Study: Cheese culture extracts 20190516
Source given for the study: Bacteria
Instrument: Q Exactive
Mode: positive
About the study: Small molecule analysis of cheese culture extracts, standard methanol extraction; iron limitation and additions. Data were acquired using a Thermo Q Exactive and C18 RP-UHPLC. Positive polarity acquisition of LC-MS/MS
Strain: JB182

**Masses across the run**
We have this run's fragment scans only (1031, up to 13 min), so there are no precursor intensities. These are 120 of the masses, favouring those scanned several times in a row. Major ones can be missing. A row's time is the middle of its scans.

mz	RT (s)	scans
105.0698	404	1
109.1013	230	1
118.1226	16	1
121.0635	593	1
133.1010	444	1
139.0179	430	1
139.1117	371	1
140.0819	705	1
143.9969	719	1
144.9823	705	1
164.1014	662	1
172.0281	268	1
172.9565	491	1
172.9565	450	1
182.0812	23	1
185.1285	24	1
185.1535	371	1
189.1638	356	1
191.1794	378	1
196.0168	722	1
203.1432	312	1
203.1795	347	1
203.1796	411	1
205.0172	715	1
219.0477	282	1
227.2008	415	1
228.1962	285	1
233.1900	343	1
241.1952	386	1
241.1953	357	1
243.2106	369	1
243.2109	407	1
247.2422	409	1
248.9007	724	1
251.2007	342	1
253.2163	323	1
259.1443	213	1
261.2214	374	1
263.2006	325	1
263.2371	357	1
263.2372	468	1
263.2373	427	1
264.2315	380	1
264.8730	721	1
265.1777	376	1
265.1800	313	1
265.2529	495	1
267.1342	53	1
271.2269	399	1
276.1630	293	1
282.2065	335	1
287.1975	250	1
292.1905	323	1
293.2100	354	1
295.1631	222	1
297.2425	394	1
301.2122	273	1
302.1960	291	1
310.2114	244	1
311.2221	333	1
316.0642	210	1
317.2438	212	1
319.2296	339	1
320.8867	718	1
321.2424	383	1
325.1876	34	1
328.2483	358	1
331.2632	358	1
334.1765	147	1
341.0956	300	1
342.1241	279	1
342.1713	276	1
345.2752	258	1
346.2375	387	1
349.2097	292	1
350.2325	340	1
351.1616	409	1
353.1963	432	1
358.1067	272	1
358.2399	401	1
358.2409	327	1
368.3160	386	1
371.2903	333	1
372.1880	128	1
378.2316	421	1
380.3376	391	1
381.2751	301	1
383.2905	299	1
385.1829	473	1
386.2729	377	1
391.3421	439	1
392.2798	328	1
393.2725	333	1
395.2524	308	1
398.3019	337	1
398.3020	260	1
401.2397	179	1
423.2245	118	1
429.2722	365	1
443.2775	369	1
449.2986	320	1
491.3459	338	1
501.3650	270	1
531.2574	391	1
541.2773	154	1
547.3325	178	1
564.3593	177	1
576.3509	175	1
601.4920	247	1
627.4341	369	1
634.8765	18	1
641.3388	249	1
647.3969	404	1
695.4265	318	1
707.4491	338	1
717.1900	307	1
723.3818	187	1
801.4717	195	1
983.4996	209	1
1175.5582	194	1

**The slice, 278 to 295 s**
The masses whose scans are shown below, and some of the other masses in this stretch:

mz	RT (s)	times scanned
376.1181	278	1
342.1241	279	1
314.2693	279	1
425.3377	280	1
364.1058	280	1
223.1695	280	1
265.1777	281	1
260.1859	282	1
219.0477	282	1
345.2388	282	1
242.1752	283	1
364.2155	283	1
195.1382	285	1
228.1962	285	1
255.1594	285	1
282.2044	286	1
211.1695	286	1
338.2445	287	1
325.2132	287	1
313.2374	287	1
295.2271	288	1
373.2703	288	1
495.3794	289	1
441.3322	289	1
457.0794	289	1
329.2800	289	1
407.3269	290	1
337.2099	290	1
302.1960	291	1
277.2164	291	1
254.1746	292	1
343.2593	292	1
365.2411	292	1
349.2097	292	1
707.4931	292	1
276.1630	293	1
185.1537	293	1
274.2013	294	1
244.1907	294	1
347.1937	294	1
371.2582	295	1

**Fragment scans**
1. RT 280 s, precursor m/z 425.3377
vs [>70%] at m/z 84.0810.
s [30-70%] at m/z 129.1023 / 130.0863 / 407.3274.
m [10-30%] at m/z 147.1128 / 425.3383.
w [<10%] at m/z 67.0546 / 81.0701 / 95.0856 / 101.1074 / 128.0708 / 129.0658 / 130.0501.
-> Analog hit: FA 16:1 amide of lysine | [M+H]+ | delta +42.0106 | +C2H2O. Ion C24H45N2O4+, neutral C24H44N2O4.
Assigned peaks:
425.3383: C24H45N2O4+ precursor
407.3274: C24H43N2O3+ (H2O lost)
147.1128: C6H15N2O2+
130.0863: C6H12NO2+
129.1023: C6H13N2O+
101.1074: C5H13N2+
95.0856: C7H11+
84.0810: C5H10N+
81.0701: C6H9+
67.0546: C5H7+

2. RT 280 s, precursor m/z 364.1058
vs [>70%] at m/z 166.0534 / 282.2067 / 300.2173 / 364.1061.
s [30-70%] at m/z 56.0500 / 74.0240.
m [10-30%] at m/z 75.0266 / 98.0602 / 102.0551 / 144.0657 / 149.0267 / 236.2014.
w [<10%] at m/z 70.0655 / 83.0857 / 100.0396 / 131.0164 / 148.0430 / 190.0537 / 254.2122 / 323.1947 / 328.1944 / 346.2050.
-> Ion C21H15N3NaO2+, likely [M+Na]+ of C21H15N3O2; structure open. This ion alone may not settle the call. Estimated probability 0.89.
Assigned peaks:
364.1061: C21H15N3NaO2+ precursor
166.0534: C11H6N2+•
100.0396: C4H6NO2+
98.0602: C5H8NO+
74.0240: C2H4NO2+
56.0500: C3H6N+

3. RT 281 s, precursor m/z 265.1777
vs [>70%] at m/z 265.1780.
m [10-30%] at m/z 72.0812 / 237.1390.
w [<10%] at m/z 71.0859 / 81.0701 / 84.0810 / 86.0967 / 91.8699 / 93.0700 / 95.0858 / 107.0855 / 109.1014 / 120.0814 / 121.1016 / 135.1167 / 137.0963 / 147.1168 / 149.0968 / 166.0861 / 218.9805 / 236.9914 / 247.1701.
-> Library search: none. No formula scored well. By mass alone: 109.1014 C8H13+, 95.0858 C7H11+, 86.0967 C5H12N+, 84.0810 C5H10N+, 81.0701 C6H9+, 72.0812 C4H10N+, 71.0859 C5H11+. Commonly read as 84.0810 (lysine or pipecolate immonium), though other structures fit.

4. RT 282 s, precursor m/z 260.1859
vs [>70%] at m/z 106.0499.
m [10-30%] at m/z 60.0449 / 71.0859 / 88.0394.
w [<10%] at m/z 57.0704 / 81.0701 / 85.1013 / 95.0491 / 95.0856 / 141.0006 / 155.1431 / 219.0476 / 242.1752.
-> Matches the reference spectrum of Ser-C10:0. Formula C13H25NO4, ion [M+H]+, structure CCCCCCCCCC(=O)NC(CO)C(=O)O.
Assigned peaks:
242.1752: C13H24NO3+ (H2O lost)
155.1431: C10H19O+
106.0499: C3H8NO3+
95.0856: C7H11+
88.0394: C3H6NO2+
85.1013: C6H13+
81.0701: C6H9+
71.0859: C5H11+
60.0449: C2H6NO+
57.0704: C4H9+

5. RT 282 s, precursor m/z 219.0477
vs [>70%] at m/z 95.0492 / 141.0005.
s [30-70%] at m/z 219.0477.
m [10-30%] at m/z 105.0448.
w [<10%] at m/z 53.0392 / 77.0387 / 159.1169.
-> [M+H]+ of C12H10O2S, probably Diphenylsulfone, O=S(=O)(c1ccccc1)c1ccccc1. Estimated probability 0.90. Class: Benzene and substituted derivatives.
Candidates for C12H10O2S [M+H]+, with the chance of each:
Diphenylsulfone, O=S(=O)(c1ccccc1)c1ccccc1: 90%
other: 10%
Assigned peaks:
219.0477: C12H11O2S+ precursor
141.0005: C6H5O2S+ (C6H6 lost)
95.0492: C6H7O+
77.0387: C6H5+ phenyl
53.0392: C4H5+

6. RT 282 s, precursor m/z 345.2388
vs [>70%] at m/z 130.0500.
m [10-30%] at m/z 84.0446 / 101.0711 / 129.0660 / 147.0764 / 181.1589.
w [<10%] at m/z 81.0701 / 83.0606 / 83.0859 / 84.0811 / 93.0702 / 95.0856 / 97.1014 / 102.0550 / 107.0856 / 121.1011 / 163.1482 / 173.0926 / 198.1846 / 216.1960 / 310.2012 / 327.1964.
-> Ion C17H33N2O5+, likely [M+H]+ of C17H32N2O5; structure open. Estimated probability 0.97. Class: Carboxylic acids and derivatives.
Candidates for C17H32N2O5 [M+H]+, with the chance of each:
NC(=O)CCC(NC(=O)CCCCCCCCCCCO)C(=O)O (in silico): 8%
3-hydroxylauroyl glutamine, CCCCCCCCCC(O)CC(=O)NC(CCC(N)=O)C(=O)O (in silico): 8%
CC(O)CCCCCCCCCC(=O)NC(CCC(N)=O)C(=O)O (in silico): 4%
other: 80%
Assigned peaks:
310.2012: C17H28NO4+ (H2O + NH3 lost)
216.1960: C12H26NO2+
198.1846: C12H24NO+
181.1589: C12H21O+
173.0926: C7H13N2O3+
163.1482: C12H19+
147.0764: C5H11N2O3+
130.0500: C5H8NO3+
129.0660: C5H9N2O2+
121.1011: C9H13+
107.0856: C8H11+
102.0550: C4H8NO2+
101.0711: C4H9N2O+
97.1014: C7H13+
95.0856: C7H11+
93.0702: C7H9+
84.0811: C5H10N+
84.0446: C4H6NO+
83.0859: C6H11+
83.0606: C4H7N2+
81.0701: C6H9+

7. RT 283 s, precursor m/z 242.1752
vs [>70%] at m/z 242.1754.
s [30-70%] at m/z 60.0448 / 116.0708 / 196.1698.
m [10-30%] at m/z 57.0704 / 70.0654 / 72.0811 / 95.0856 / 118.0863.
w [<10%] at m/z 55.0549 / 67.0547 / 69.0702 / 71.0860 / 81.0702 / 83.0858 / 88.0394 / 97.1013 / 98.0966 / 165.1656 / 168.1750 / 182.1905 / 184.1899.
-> Elutes with scan 4, and the two masses fit one molecule, C13H25NO4, as [M+H]+ there and [M+H-H2O]+ here. So this ion is probably C13H24NO3+.
Assigned peaks:
242.1754: C13H24NO3+ precursor
196.1698: C12H22NO+ (CH2O2 lost)
168.1750: C11H22N+ (C2H2O3 lost)
118.0863: C5H12NO2+
116.0708: C5H10NO2+
98.0966: C6H12N+
97.1013: C7H13+
95.0856: C7H11+
88.0394: C3H6NO2+
83.0858: C6H11+
81.0702: C6H9+
72.0811: C4H10N+
71.0860: C5H11+
70.0654: C4H8N+
69.0702: C5H9+
67.0547: C5H7+
60.0448: C2H6NO+
57.0704: C4H9+
55.0549: C4H7+

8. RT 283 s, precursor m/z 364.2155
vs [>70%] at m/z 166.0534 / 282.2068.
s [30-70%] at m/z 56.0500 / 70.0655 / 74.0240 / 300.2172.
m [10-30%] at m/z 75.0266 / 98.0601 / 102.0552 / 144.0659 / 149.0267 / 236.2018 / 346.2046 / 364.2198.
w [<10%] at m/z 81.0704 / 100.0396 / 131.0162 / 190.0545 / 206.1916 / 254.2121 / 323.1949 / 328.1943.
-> Ion C17H34NO5S+, likely [M+H]+ of C17H33NO5S; structure open. Estimated probability 0.99.
Candidates for C17H33NO5S [M+H]+, with the chance of each:
CCCCCCCCCC(O)CC(=O)NC(CCS(C)=O)C(=O)O (in silico): 21%
other: 79%
Assigned peaks:
364.2198: C17H34NO5S+ precursor
346.2046: C17H32NO4S+ (H2O lost)
328.1943: C17H30NO3S+ (2 H2O lost)
300.2172: C16H30NO4+ (CH4OS lost)
282.2068: C16H28NO3+
254.2121: C15H28NO2+
236.2018: C15H26NO+
166.0534: C5H12NO3S+
149.0267: C5H9O3S+
144.0659: C6H10NO3+
102.0552: C4H8NO2+
100.0396: C4H6NO2+
98.0601: C5H8NO+
75.0266: C3H7S+
74.0240: C2H4NO2+
70.0655: C4H8N+
56.0500: C3H6N+

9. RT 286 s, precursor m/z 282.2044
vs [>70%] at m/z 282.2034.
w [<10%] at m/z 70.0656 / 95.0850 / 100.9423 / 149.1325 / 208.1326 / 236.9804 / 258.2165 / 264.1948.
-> The ion is C14H29NNaO3+. This ion alone may not settle the call.

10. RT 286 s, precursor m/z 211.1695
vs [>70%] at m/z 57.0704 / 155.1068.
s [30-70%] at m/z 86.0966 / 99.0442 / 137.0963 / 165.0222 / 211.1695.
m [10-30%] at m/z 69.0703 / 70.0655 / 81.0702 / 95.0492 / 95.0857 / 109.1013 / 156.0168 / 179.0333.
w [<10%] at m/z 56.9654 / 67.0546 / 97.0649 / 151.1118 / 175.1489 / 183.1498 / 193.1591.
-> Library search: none. No formula scored well. Mass differences fit C4H8 to 155.1068. By mass alone: 155.1068 C9H15O2+, 151.1118 C10H15O+, 137.0963 C9H13O+, 109.1013 C8H13+, 99.0442 C5H7O2+, 97.0649 C6H9O+, 95.0857 C7H11+, 95.0492 C6H7O+, 81.0702 C6H9+, 69.0703 C5H9+, 67.0546 C5H7+, 57.0704 C4H9+.

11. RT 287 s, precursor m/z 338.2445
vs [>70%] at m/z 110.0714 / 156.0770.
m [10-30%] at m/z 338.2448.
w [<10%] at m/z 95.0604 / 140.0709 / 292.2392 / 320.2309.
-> Level 2: C18H31N3O3 | [M+H]+ | c1[nH]cnc1CC(NC(=O)CCCCCCCCCCC)C(=O)O The spectrum does not separate it from His-C12:0.
Assigned peaks:
338.2448: C18H32N3O3+ precursor
292.2392: C17H30N3O+ (CH2O2 lost)
156.0770: C6H10N3O2+
110.0714: C5H8N3+
95.0604: C5H7N2+

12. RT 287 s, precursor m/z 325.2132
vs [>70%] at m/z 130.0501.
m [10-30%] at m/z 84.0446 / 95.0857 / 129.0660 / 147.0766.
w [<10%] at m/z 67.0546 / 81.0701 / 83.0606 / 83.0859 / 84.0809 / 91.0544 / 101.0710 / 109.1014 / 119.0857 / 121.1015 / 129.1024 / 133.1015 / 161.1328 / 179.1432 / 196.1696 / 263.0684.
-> Ion C17H29N2O4+, likely [M+H]+ of C17H28N2O4; structure open. Estimated probability 0.86.
Assigned peaks:
196.1696: C12H22NO+
179.1432: C12H19O+
161.1328: C12H17+
147.0766: C5H11N2O3+
130.0501: C5H8NO3+
129.0660: C5H9N2O2+
101.0710: C4H9N2O+
95.0857: C7H11+
84.0809: C5H10N+
84.0446: C4H6NO+
83.0606: C4H7N2+
81.0701: C6H9+
67.0546: C5H7+

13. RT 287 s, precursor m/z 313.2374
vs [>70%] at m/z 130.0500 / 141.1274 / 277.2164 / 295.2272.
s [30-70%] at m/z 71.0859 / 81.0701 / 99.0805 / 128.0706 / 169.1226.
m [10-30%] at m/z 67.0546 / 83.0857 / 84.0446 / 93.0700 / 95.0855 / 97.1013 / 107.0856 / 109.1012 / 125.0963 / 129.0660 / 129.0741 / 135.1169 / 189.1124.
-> The ion is C18H33O4+. Estimated probability 1.00.
Assigned peaks:
295.2272: C18H31O3+ (H2O lost)
277.2164: C18H29O2+ (2 H2O lost)
189.1124: C9H17O4+
169.1226: C10H17O2+
141.1274: C9H17O+
135.1169: C10H15+
125.0963: C8H13O+
109.1012: C8H13+
107.0856: C8H11+
99.0805: C6H11O+
97.1013: C7H13+
95.0855: C7H11+
93.0700: C7H9+
83.0857: C6H11+
81.0701: C6H9+
71.0859: C5H11+
67.0546: C5H7+

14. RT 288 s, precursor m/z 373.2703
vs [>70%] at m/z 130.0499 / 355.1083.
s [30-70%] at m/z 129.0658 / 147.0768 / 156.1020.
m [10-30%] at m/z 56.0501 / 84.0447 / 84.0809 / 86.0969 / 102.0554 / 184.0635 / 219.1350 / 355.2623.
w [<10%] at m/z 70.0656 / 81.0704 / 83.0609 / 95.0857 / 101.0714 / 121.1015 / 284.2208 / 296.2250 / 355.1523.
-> Ion C19H37N2O5+, likely [M+H]+ of C19H36N2O5; structure open. Estimated probability 0.78.
Assigned peaks:
219.1350: C9H19N2O4+
156.1020: C8H14NO2+
147.0768: C5H11N2O3+
130.0499: C5H8NO3+
129.0658: C5H9N2O2+
121.1015: C9H13+
102.0554: C4H8NO2+
101.0714: C4H9N2O+
95.0857: C7H11+
86.0969: C5H12N+
84.0809: C5H10N+
84.0447: C4H6NO+
83.0609: C4H7N2+
81.0704: C6H9+
70.0656: C4H8N+
56.0501: C3H6N+

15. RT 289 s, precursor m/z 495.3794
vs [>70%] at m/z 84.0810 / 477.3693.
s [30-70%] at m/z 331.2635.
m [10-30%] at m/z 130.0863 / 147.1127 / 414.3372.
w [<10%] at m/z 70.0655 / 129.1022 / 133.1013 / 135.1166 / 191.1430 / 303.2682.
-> The ion is C28H51N2O5+. Estimated probability 0.97.
Assigned peaks:
477.3693: C28H49N2O4+ (H2O lost)
414.3372: C27H44NO2+
331.2635: C22H35O2+
303.2682: C21H35O+
147.1127: C6H15N2O2+
130.0863: C6H12NO2+
84.0810: C5H10N+

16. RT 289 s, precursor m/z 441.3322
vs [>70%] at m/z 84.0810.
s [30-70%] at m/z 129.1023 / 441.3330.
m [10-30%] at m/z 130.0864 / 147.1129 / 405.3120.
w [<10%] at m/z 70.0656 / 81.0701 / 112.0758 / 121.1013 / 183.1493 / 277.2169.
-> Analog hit: FA 17:1 amide of lysine | [M+H]+ | delta +43.9898 | +CO2. Ion C24H45N2O5+, neutral C24H44N2O5. Most simply a carboxyl group added, position undetermined.
Assigned peaks:
441.3330: C24H45N2O5+ precursor
405.3120: C24H41N2O3+ (2 H2O lost)
147.1129: C6H15N2O2+
130.0864: C6H12NO2+
129.1023: C6H13N2O+
121.1013: C9H13+
112.0758: C6H10NO+
84.0810: C5H10N+
81.0701: C6H9+

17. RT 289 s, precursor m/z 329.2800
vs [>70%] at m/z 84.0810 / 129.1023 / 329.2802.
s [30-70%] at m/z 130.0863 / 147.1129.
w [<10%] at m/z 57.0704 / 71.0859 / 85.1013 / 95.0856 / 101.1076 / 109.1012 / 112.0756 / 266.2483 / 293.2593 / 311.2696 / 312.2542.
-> Lys-C12:0, C18H36N2O3, [M+H]+, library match (level 2). SMILES CCCCCCCCCCCC(=O)NC(CCCCN)C(=O)O Chain, branch and double-bond positions are not determined.
Assigned peaks:
329.2802: C18H37N2O3+ precursor
312.2542: C18H34NO3+ (NH3 lost)
311.2696: C18H35N2O2+ (H2O lost)
293.2593: C18H33N2O+ (2 H2O lost)
266.2483: C17H32NO+ (CH5NO2 lost)
147.1129: C6H15N2O2+
130.0863: C6H12NO2+
129.1023: C6H13N2O+
112.0756: C6H10NO+
109.1012: C8H13+
101.1076: C5H13N2+
95.0856: C7H11+
85.1013: C6H13+
84.0810: C5H10N+
71.0859: C5H11+
57.0704: C4H9+

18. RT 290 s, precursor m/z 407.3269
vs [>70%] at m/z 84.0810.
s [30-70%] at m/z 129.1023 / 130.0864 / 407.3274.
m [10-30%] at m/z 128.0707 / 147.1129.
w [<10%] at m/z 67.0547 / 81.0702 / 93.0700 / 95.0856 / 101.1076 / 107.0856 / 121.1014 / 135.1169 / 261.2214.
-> Ion C24H43N2O3+, likely [M+H]+ of C24H42N2O3; structure open. Estimated probability 0.97.
Assigned peaks:
407.3274: C24H43N2O3+ precursor
147.1129: C6H15N2O2+
130.0864: C6H12NO2+
129.1023: C6H13N2O+
128.0707: C6H10NO2+
84.0810: C5H10N+

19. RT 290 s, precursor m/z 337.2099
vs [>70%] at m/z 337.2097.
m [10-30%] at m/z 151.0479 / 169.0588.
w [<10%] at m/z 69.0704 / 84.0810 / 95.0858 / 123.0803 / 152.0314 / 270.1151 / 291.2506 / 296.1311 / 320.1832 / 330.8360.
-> Ion C16H30N2NaO4+, likely [M+Na]+ of C16H30N2O4; structure open. Estimated probability 0.98.
Candidates for C16H30N2O4 [M+Na]+, with the chance of each:
5-amino-5-oxo-2-(undecanoylamino)pentanoic acid, CCCCCCCCCCC(=O)NC(CCC(N)=O)C(=O)O: 21%
other: 79%
Assigned peaks:
337.2097: C16H30N2NaO4+ precursor
320.1832: C16H27NNaO4+ (NH3 lost)
169.0588: C5H10N2NaO3+
152.0314: C5H7NNaO3+
151.0479: C5H8N2NaO2+
123.0803: C8H11O+
95.0858: C7H11+
84.0810: C5H10N+
69.0704: C5H9+

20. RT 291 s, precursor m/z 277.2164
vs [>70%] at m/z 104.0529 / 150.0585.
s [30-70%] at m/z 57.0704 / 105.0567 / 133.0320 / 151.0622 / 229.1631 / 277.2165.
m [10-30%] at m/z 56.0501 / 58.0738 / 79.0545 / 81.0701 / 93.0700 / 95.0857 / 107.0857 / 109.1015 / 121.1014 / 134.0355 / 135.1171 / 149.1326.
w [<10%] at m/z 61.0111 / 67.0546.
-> The ion is C18H29O2+. Some main peaks are unassigned, so the spectrum may be mixed.

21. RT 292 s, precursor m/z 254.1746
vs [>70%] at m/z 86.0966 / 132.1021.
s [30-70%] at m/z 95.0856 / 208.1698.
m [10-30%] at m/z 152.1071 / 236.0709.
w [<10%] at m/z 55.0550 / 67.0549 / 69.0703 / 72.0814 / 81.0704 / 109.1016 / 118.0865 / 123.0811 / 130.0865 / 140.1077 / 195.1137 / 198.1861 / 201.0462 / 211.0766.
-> The ion is C14H24NO3+. Estimated probability 0.99.
Assigned peaks:
208.1698: C13H22NO+ (CH2O2 lost)
152.1071: C9H14NO+
132.1021: C6H14NO2+
123.0811: C8H11O+
109.1016: C8H13+
95.0856: C7H11+
86.0966: C5H12N+
81.0704: C6H9+
72.0814: C4H10N+
67.0549: C5H7+

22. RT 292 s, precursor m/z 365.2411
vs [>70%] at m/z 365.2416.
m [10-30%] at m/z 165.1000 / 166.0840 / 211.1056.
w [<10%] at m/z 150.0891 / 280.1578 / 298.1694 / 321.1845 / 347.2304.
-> Ion C18H34N2NaO4+, likely [M+Na]+ of C18H34N2O4; structure open. Estimated probability 1.00.
Candidates for C18H34N2O4 [M+Na]+, with the chance of each:
CCCCCCCCCC(=O)NC(CCCCNC(C)=O)C(=O)O (in silico): 23%
other: 77%
Assigned peaks:
365.2416: C18H34N2NaO4+ precursor
211.1056: C8H16N2NaO3+
166.0840: C7H13NNaO2+
165.1000: C7H14N2NaO+
150.0891: C7H13NNaO+

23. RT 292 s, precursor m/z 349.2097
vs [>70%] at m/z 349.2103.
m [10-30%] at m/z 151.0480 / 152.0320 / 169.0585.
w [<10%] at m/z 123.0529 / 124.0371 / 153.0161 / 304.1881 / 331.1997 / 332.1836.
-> Ion C17H30N2NaO4+, likely [M+Na]+ of C17H30N2O4; structure open. Estimated probability 0.97.
Assigned peaks:
349.2103: C17H30N2NaO4+ precursor
332.1836: C17H27NNaO4+ (NH3 lost)
304.1881: C16H27NNaO3+ (CH3NO lost)
169.0585: C5H10N2NaO3+
152.0320: C5H7NNaO3+
151.0480: C5H8N2NaO2+
124.0371: C4H7NNaO2+
123.0529: C4H8N2NaO+

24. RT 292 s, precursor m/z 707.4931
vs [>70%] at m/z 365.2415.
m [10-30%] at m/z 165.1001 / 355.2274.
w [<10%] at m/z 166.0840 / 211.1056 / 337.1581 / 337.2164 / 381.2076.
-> Appears at about the same time as scan 22, and together they fit one molecule, C18H34N2O4, as [M+Na]+ there and [2M+Na]+ here. The ion is then C36H68N4NaO8+.
Assigned peaks:
365.2415: C18H34N2NaO4+
355.2274: C23H31O3+
337.2164: C23H29O2+
211.1056: C8H16N2NaO3+
166.0840: C7H13NNaO2+
165.1001: C7H14N2NaO+

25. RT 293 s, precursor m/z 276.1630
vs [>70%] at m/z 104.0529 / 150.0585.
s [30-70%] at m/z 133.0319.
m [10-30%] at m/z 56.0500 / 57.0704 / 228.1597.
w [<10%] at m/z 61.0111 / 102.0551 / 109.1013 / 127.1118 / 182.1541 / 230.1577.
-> Level 2: Met-C8:0 | C13H25NO3S | [M+H]+ | CCCCCCCC(=O)NC(CCSC)C(=O)O.
Assigned peaks:
230.1577: C12H24NOS+ (CH2O2 lost)
228.1597: C12H22NO3+ (CH4S lost)
182.1541: C11H20NO+ (C2H6O2S lost)
150.0585: C5H12NO2S+
133.0319: C5H9O2S+
127.1118: C8H15O+
109.1013: C8H13+
104.0529: C4H10NS+
102.0551: C4H8NO2+
61.0111: C2H5S+
57.0704: C4H9+
56.0500: C3H6N+

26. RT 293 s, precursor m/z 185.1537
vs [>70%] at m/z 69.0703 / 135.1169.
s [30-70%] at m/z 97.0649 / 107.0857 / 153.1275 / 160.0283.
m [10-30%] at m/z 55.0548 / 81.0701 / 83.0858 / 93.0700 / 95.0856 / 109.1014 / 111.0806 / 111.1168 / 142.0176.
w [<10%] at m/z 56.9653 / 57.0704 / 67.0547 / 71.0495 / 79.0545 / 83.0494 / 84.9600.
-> Ion C11H21O2+, likely [M+H]+ of C11H20O2; structure open. Estimated probability 0.85.
Assigned peaks:
153.1275: C10H17O+ (CH4O lost)
135.1169: C10H15+
111.1168: C8H15+ (C3H6O2 lost)
111.0806: C7H11O+ (C4H10O lost)
109.1014: C8H13+ (C3H8O2 lost)
107.0857: C8H11+
97.0649: C6H9O+ (C5H12O lost)
95.0856: C7H11+ (C4H10O2 lost)
93.0700: C7H9+
83.0858: C6H11+
83.0494: C5H7O+
81.0701: C6H9+
79.0545: C6H7+
71.0495: C4H7O+
69.0703: C5H9+
67.0547: C5H7+
57.0704: C4H9+
55.0548: C4H7+

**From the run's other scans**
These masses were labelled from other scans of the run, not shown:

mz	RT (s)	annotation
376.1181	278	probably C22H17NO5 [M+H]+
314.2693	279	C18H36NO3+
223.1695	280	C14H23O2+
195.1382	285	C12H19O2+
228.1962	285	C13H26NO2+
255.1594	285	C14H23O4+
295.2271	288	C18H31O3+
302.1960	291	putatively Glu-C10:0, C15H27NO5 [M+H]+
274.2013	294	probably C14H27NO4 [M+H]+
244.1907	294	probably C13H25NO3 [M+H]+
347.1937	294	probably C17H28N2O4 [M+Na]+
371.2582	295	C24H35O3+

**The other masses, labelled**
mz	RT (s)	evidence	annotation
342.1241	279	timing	probably [M+H]+ of the molecule that gives 364.1058 (C21H15N3O2)
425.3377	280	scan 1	probably C24H44N2O4 [M+H]+
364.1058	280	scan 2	probably C21H15N3O2 [M+Na]+
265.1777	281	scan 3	unknown
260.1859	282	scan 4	putatively Ser-C10:0, C13H25NO4 [M+H]+
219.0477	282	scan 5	likely Diphenylsulfone, C12H10O2S [M+H]+, usually a lab contaminant
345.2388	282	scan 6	probably C17H32N2O5 [M+H]+
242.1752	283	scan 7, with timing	probably [M+H-H2O]+ of the molecule that gives 260.1859 (putatively Ser-C10:0)
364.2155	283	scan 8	probably C17H33NO5S [M+H]+
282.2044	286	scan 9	probably C14H29NNaO3+
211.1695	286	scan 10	unknown
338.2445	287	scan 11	putatively CCCCCCCCCCCC(=O)NC(Cc1c[nH]cn1)C(=O)O or an isomer, C18H31N3O3 [M+H]+
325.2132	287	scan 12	probably C17H28N2O4 [M+H]+
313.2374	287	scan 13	C18H33O4+
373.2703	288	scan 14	probably C19H36N2O5 [M+H]+
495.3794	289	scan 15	C28H51N2O5+
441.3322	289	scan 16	probably C24H44N2O5 [M+H]+
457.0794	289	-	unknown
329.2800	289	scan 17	putatively Lys-C12:0 or an isomer, C18H36N2O3 [M+H]+
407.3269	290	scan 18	probably C24H42N2O3 [M+H]+
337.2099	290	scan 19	probably C16H30N2O4 [M+Na]+
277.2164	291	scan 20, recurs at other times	probably C18H29O2+ (the spectrum may be mixed) (perhaps background, or a peak's tail)
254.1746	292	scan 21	C14H24NO3+
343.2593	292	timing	probably [M+H]+ of the molecule that gives 365.2411 (C18H34N2O4)
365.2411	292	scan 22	probably C18H34N2O4 [M+Na]+
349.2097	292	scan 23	probably C17H30N2O4 [M+Na]+
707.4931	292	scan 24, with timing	probably [2M+Na]+ of the molecule that gives 365.2411 (C18H34N2O4)
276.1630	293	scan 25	putatively Met-C8:0, C13H25NO3S [M+H]+
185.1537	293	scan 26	probably C11H20O2 [M+H]+

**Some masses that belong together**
- At 280 s, 2 masses probably come from one molecule, C21H15N3O2: 364.1058 [M+Na]+ and 342.1241 [M+H]+.
- At 282 s, 2 masses probably come from one molecule, putatively Ser-C10:0 (C13H25NO4): 260.1859 [M+H]+ and 242.1752 [M+H-H2O]+.
- At 292 s, 3 masses probably come from one molecule, C18H34N2O4: 365.2411 [M+Na]+, 343.2593 [M+H]+ and 707.4931 [2M+Na]+.